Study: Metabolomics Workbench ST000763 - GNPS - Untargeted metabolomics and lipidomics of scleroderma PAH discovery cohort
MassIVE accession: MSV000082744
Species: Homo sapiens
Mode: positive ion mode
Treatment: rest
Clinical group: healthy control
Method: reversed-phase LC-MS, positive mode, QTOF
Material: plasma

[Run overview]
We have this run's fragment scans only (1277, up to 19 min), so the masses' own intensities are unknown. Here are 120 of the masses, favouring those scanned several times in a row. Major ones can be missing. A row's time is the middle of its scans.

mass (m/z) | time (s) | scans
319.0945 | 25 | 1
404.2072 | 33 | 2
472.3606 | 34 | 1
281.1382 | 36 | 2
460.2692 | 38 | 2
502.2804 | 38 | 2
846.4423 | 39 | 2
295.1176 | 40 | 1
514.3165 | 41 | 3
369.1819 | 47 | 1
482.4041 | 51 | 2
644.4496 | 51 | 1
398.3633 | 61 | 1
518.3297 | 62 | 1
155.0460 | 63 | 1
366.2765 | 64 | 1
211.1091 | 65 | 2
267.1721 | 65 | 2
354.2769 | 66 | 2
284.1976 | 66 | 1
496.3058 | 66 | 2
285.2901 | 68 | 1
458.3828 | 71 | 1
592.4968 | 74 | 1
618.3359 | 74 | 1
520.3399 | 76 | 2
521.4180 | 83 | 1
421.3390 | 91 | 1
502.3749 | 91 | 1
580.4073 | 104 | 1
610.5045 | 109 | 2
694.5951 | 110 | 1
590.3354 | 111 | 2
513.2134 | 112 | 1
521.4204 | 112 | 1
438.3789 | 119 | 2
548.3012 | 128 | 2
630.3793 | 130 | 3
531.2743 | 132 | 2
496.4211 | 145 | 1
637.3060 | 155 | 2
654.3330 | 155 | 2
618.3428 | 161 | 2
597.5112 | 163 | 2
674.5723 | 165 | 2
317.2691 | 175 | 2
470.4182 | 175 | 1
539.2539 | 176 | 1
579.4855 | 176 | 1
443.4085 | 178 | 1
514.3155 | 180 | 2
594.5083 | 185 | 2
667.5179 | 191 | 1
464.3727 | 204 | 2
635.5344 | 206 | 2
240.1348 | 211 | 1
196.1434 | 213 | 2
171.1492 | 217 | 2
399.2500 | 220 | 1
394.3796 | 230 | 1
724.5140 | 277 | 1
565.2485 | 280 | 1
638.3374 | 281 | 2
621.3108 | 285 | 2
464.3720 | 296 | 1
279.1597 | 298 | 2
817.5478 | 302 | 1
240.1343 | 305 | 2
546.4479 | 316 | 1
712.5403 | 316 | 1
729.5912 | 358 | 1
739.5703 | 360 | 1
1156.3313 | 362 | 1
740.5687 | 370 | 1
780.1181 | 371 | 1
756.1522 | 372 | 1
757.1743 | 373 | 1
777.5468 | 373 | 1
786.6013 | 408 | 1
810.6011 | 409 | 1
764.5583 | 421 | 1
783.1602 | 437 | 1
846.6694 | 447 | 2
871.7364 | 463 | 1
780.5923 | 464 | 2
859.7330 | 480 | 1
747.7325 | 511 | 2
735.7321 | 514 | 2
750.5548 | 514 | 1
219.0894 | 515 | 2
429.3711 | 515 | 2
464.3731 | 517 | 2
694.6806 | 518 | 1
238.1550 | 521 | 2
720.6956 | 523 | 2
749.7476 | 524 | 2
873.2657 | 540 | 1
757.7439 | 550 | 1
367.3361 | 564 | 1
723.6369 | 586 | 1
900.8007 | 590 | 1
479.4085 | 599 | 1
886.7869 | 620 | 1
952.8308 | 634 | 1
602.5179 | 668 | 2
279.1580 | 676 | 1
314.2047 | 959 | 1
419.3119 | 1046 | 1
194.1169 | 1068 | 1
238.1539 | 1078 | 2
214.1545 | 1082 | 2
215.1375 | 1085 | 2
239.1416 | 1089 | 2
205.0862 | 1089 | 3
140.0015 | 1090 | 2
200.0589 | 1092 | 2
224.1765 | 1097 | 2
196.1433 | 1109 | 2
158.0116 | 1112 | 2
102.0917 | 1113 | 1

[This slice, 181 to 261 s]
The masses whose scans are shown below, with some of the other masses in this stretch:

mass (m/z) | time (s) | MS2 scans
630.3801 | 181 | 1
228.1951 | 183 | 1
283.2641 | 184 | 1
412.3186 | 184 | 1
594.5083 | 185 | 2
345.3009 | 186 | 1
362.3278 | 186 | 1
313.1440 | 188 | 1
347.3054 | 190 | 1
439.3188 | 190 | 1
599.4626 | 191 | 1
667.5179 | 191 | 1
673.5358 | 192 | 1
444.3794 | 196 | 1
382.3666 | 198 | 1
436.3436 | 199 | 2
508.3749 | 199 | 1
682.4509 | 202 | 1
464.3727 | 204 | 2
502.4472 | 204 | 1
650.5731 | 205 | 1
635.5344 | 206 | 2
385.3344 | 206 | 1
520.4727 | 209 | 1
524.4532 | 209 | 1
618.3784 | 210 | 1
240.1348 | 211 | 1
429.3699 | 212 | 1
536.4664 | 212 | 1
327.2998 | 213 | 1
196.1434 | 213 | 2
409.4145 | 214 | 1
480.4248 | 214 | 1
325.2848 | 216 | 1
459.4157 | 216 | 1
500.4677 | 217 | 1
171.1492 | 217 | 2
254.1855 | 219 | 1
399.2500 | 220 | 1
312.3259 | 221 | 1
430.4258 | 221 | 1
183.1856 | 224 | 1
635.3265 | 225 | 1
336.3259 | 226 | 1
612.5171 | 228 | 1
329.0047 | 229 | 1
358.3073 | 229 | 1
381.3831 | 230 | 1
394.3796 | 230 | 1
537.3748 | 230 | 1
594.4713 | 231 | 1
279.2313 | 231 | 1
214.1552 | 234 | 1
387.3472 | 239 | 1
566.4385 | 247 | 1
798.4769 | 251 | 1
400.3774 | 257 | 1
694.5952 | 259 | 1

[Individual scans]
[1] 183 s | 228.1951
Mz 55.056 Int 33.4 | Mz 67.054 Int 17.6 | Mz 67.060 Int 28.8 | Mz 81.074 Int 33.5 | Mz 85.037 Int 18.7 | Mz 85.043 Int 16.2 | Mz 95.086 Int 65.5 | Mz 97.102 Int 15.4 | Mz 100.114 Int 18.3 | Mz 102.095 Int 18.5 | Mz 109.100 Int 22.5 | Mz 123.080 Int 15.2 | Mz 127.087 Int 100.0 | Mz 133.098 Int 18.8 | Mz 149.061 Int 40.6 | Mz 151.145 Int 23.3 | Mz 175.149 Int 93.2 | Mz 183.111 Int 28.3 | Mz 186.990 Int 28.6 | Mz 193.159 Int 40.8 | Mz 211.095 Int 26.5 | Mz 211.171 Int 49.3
The ion is C13H26NO2+. This scan alone may not settle the call.

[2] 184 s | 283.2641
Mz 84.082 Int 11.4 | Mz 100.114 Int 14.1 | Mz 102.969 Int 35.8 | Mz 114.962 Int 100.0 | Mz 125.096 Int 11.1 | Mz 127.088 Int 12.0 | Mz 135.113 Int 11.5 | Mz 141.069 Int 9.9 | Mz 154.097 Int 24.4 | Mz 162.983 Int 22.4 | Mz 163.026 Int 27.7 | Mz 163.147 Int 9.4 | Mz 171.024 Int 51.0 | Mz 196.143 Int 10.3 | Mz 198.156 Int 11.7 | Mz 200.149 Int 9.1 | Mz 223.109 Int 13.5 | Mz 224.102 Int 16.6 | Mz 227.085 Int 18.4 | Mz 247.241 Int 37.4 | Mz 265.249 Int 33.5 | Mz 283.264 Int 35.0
No formula scored well. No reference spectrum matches.

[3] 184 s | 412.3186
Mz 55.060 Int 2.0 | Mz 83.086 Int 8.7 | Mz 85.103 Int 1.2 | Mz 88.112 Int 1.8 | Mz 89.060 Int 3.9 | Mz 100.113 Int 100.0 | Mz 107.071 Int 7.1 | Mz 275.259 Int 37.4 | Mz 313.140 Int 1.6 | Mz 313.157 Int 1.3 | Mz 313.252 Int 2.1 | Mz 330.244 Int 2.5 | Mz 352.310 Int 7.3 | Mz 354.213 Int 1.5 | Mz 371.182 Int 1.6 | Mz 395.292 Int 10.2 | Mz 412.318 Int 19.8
Mass differences fit NH3 to 395.292. Formula candidates: C22H42N3O4+, score 0.60. If right, neutral C22H41N3O4, [M+H]+. Assuming C22H42N3O4+: fragments: 395.292 C22H39N2O4+, 275.259 C16H35O3+, 107.071 C4H11O3+, 100.113 C6H14N+, 83.086 C6H11+. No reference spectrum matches.

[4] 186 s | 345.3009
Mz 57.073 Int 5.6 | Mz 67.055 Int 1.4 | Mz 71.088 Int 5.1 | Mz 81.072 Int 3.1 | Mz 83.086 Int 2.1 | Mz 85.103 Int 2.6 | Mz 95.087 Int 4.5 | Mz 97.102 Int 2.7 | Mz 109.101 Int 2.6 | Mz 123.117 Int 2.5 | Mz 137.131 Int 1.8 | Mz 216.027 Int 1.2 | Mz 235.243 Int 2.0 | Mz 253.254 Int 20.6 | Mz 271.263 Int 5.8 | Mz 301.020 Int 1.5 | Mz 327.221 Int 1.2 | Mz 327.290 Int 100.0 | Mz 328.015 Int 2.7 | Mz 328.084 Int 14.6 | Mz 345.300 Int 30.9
Tentatively the lipid MG 17:0 (C20H40O4, [M+H]+).
Fragment ions:
- 253.254 C17H33O+ (C3H8O3 lost)
- 271.263 C17H35O2+ (C3H6O2 lost)
- 327.290 C20H39O3+ (H2O lost)
- 345.300 precursor

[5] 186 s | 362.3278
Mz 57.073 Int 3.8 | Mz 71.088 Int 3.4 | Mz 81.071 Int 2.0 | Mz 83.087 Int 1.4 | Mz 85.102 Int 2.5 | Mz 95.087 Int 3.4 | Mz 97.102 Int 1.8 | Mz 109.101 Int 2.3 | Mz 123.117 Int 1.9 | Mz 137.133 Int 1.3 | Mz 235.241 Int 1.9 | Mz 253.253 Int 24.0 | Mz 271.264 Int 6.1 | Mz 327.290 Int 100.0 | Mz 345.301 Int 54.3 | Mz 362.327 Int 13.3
Comes out with scan 4, and together they fit one molecule, C20H40O4, as [M+H]+ there and [M+NH4]+ here. Probably MG 17:0, C20H40O4, as [M+NH4]+.
Fragment ions:
- 253.253 C17H33O+
- 271.264 C17H35O2+ (C3H9NO2 lost)
- 327.290 C20H39O3+ (H2O + NH3 lost)
- 345.301 C20H41O4+ (NH3 lost)
- 362.327 precursor

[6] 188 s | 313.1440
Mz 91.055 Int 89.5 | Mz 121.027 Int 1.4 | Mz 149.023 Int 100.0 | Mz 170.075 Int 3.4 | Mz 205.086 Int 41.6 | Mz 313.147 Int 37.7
[M+H]+ of C19H20O4; probably Benzyl butyl phthalate, CCCCOC(=O)c1ccccc1C(=O)OCc1ccccc1 or a near isomer. Likely class: Benzene and substituted derivatives.
Fragment ions:
- 91.055 C7H7+
- 149.023 C8H5O3+
- 205.086 C12H13O3+
- 313.147 precursor
Structure candidates for C19H20O4 [M+H]+, most likely first:
- Benzyl butyl phthalate, CCCCOC(=O)c1ccccc1C(=O)OCc1ccccc1 (0.45)
- other (0.55)

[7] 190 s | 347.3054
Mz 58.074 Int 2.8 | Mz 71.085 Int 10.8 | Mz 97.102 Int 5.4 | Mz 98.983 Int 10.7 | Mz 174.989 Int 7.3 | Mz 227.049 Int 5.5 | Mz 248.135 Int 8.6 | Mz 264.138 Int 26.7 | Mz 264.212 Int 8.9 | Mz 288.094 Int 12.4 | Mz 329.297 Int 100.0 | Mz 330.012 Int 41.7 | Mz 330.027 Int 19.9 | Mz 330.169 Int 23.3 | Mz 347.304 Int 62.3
Tentative composition C20H44O2P+. This scan alone may not settle the call.

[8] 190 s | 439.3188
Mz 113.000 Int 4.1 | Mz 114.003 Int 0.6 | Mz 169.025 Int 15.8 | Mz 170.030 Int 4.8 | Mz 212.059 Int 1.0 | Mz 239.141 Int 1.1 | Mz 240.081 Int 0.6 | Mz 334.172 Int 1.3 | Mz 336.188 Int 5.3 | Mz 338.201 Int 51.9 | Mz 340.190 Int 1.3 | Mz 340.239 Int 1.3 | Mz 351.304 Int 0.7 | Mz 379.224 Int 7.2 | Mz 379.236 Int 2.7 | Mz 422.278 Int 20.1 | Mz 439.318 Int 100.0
Tentative composition C22H48O6P+.

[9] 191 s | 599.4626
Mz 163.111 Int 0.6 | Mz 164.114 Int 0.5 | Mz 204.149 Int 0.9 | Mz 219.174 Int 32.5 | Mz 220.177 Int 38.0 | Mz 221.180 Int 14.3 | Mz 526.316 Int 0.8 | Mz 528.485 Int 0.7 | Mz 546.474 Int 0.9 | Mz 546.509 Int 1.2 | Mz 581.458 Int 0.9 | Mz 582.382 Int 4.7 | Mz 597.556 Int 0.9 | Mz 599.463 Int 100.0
Tentative composition C36H64NaO5+. Another ion of the same compound would help confirm this.

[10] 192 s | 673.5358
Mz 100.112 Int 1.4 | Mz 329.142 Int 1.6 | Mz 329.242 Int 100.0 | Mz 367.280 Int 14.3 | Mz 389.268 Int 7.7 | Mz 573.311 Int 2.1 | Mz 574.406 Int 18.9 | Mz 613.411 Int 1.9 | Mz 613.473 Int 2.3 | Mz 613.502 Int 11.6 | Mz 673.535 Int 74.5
Formula candidates: C37H73N2O8+, score 0.15. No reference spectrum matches.

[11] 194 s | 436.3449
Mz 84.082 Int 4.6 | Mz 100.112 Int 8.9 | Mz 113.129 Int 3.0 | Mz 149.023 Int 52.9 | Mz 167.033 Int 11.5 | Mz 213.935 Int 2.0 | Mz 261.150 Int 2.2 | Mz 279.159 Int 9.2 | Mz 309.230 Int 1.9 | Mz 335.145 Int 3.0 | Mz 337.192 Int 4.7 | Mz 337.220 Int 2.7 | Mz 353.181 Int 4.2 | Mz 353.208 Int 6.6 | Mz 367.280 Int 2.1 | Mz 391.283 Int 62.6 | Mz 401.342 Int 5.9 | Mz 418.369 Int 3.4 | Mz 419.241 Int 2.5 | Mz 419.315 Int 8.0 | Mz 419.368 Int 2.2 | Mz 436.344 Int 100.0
Tentative composition C26H46NO4+. This scan alone may not settle the call.
Fragment ions:
- 149.023 C8H5O3+
- 279.159 C16H23O4+
- 391.283 C24H39O4+ (C2H7N lost)
- 419.315 C26H43O4+ (NH3 lost)
- 436.344 precursor
Structure candidates for C26H42O4 [M+NH4]+, most likely first:
- Diisononyl phthalate, CC(C)CCCCCCOC(=O)c1ccccc1C(=O)OCCCCCCC(C)C (0.16)
- Dinonyl phthalate, CCCCCCCCCOC(=O)c1ccccc1C(=O)OCCCCCCCCC (0.05)
- Octyl decyl phthalate, CCCCCCCCCCOC(=O)c1ccccc1C(=O)OCCCCCCCC (0.04)
- 2-octadecoxycarbonylbenzoic acid, CCCCCCCCCCCCCCCCCCOC(=O)c1ccccc1C(=O)O (0.03)
- 2-(11-methylheptadecoxycarbonyl)benzoic acid, CCCCCCC(C)CCCCCCCCCCOC(=O)c1ccccc1C(=O)O (0.03)
- other (0.69)

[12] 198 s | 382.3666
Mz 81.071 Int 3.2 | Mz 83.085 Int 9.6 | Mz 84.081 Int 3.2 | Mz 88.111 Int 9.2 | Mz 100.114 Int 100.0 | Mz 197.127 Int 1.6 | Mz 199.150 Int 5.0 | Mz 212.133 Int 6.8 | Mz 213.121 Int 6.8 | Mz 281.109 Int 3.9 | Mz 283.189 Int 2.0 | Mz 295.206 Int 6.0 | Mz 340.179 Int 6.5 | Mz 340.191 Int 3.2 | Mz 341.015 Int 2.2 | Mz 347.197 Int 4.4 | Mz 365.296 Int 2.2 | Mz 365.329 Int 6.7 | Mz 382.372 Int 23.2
Tentative composition C24H48NO2+. This scan alone may not settle the call.

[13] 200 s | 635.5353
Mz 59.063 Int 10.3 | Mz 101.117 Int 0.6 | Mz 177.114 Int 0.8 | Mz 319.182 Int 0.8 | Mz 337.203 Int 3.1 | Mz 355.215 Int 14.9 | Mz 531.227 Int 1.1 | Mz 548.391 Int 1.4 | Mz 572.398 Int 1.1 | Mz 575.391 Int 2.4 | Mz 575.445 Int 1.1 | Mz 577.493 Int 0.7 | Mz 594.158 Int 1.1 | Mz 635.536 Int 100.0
Tentative composition C38H71N2O5+. Another ion of the same compound would help confirm this.

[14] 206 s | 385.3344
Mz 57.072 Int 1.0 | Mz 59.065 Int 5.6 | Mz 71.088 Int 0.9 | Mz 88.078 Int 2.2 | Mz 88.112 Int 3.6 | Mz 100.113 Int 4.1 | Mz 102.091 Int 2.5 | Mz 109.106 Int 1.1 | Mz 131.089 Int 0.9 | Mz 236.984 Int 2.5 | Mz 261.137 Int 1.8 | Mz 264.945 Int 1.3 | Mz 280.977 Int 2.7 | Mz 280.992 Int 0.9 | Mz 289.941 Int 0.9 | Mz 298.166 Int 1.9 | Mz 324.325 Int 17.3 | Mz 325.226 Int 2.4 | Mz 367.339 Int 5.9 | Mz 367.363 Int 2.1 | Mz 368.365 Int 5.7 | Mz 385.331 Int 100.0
Fragments with one fitting formula: 100.113 C6H14N+, 88.112 C5H14N+. No formula scored well. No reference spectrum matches.

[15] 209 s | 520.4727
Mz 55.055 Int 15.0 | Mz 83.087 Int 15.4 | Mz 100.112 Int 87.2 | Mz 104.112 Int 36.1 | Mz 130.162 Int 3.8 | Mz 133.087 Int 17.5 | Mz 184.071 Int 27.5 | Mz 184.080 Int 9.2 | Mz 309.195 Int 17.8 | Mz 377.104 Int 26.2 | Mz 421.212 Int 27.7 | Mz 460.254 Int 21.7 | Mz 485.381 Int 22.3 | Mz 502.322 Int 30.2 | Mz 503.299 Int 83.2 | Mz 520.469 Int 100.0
Fragments with one fitting formula: 100.112 C6H14N+, 55.055 C4H7+. No formula scored well. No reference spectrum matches.

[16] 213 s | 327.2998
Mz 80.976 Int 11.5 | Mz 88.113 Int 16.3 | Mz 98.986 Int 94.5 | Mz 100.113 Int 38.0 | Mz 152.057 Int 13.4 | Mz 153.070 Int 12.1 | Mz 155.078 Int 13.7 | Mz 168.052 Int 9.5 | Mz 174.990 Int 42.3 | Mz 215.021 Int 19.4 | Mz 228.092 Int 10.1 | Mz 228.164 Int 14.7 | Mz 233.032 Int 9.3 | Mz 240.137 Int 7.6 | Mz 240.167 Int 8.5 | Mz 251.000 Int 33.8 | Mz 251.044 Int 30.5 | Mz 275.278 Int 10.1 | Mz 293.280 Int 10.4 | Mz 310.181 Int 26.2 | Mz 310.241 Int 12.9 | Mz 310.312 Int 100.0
Tentative composition C19H39N2O2+.

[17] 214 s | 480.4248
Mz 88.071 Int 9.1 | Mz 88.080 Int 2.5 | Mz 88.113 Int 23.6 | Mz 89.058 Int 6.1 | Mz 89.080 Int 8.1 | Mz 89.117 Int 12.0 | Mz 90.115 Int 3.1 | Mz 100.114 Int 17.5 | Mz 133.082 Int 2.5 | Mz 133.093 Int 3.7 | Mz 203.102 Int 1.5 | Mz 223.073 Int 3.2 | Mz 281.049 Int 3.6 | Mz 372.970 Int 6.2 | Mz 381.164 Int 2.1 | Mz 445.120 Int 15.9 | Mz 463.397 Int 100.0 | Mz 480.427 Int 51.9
The ion is C26H58NO6+. This scan alone may not settle the call.

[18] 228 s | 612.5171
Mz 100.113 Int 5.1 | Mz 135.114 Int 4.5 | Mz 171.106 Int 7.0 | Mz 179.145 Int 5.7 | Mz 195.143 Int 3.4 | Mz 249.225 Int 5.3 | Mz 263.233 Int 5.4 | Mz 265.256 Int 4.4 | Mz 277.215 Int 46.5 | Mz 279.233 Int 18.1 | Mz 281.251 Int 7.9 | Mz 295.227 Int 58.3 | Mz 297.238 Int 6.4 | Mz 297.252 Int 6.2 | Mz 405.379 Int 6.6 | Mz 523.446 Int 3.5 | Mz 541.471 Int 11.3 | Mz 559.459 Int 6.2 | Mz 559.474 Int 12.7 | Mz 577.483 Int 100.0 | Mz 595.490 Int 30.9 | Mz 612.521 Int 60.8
Mass differences fit NH3 to 595.490, H2O + NH3 to 577.483. No formula scored well. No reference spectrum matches.

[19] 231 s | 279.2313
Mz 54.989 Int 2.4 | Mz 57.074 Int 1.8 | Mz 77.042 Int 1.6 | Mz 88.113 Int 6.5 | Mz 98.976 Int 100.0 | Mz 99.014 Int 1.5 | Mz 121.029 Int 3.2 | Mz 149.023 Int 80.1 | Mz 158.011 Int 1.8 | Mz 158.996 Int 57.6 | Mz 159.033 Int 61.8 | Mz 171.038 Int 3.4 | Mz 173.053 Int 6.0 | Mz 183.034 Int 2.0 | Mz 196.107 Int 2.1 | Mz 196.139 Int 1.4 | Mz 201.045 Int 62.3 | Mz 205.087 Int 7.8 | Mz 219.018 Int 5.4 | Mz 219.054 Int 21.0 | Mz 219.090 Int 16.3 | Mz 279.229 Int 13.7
Tentative composition C18H31O2+. The call may need more than this one scan. Some main peaks are unassigned, so the spectrum may be mixed.

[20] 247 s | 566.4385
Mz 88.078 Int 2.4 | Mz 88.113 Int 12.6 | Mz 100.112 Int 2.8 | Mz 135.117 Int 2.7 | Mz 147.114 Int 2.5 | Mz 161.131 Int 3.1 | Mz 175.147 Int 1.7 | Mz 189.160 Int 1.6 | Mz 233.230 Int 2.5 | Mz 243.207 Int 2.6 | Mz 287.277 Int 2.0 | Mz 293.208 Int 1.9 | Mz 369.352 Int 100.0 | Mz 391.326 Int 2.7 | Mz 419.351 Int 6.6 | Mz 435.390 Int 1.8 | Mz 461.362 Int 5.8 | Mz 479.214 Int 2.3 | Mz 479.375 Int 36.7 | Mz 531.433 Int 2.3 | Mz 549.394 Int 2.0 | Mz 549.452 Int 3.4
Tentatively cholesteryl galactoside, CC(C)CCCC(C)C1CCC2C3CC=C4CC(OC5OC(CO)C(O)C(O)C5O)CCC4(C)C3CCC12C or a related isomer (C33H56O6, [M+NH4]+). Likely class: Steroids and steroid derivatives.
Fragment ions:
- 369.352 C27H45+
- 419.351 C27H47O3+
- 461.362 C29H49O4+
- 479.375 C29H51O5+ (C4H9NO lost)

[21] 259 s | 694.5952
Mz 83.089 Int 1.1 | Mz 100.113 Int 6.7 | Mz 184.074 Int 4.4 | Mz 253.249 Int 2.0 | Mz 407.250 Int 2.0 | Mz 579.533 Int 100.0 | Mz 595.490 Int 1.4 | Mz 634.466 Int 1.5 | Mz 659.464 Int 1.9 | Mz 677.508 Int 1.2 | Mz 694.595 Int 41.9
Fragments with one fitting formula: 100.113 C6H14N+. Formula candidates: C42H80NO6+, score 0.11. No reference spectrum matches.

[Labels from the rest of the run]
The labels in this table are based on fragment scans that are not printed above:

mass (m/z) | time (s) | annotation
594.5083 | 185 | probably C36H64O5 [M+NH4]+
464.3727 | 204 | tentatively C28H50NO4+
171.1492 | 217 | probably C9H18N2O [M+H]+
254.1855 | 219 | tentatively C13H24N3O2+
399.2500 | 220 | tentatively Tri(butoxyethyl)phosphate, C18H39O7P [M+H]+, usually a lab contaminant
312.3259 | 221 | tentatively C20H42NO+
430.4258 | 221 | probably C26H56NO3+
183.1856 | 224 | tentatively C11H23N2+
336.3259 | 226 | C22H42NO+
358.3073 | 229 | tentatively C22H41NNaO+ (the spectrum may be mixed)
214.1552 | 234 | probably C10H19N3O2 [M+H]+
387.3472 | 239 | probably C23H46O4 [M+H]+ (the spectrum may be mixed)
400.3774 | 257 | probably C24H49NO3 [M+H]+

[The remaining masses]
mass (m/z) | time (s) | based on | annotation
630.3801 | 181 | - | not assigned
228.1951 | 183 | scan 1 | probably C13H26NO2+
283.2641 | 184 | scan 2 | not assigned
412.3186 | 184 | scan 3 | not assigned
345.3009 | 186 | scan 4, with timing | probably [M+H]+ of the molecule that gives 362.3278 (likely MG 17:0)
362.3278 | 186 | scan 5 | likely MG 17:0, C20H40O4 [M+NH4]+
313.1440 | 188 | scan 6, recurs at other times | likely Benzyl butyl phthalate or an isomer, C19H20O4 [M+H]+, usually a lab contaminant (perhaps background, or a peak's tail)
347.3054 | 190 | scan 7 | tentatively C20H44O2P+
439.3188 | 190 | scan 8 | tentatively C22H48O6P+
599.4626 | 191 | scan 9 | tentatively C36H64NaO5+
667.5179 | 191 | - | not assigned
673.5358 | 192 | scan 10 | not assigned
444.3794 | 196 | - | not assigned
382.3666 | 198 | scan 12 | tentatively C24H48NO2+
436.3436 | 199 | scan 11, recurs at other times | tentatively C26H46NO4+ (perhaps background, or a peak's tail)
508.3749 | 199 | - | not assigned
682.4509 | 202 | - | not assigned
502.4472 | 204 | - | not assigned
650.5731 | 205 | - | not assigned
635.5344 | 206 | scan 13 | tentatively C38H71N2O5+
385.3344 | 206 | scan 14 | not assigned
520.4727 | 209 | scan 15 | not assigned
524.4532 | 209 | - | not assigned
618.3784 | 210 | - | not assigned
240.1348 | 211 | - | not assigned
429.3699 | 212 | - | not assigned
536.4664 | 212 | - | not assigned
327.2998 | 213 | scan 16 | tentatively C19H39N2O2+
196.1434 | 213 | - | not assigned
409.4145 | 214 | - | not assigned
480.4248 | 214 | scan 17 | probably C26H58NO6+
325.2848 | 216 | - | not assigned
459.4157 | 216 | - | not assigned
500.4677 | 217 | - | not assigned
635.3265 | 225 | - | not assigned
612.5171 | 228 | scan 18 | not assigned
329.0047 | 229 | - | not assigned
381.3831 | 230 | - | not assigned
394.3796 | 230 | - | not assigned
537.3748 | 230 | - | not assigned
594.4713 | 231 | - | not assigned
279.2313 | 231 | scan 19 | tentatively C18H31O2+ (the spectrum may be mixed)
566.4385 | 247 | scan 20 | tentatively cholesteryl galactoside or an isomer, C33H56O6 [M+NH4]+
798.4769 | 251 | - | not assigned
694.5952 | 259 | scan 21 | not assigned

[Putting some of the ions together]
- At 186 s, 2 masses probably come from one molecule, likely MG 17:0 (C20H40O4): 362.3278 [M+NH4]+ and 345.3009 [M+H]+.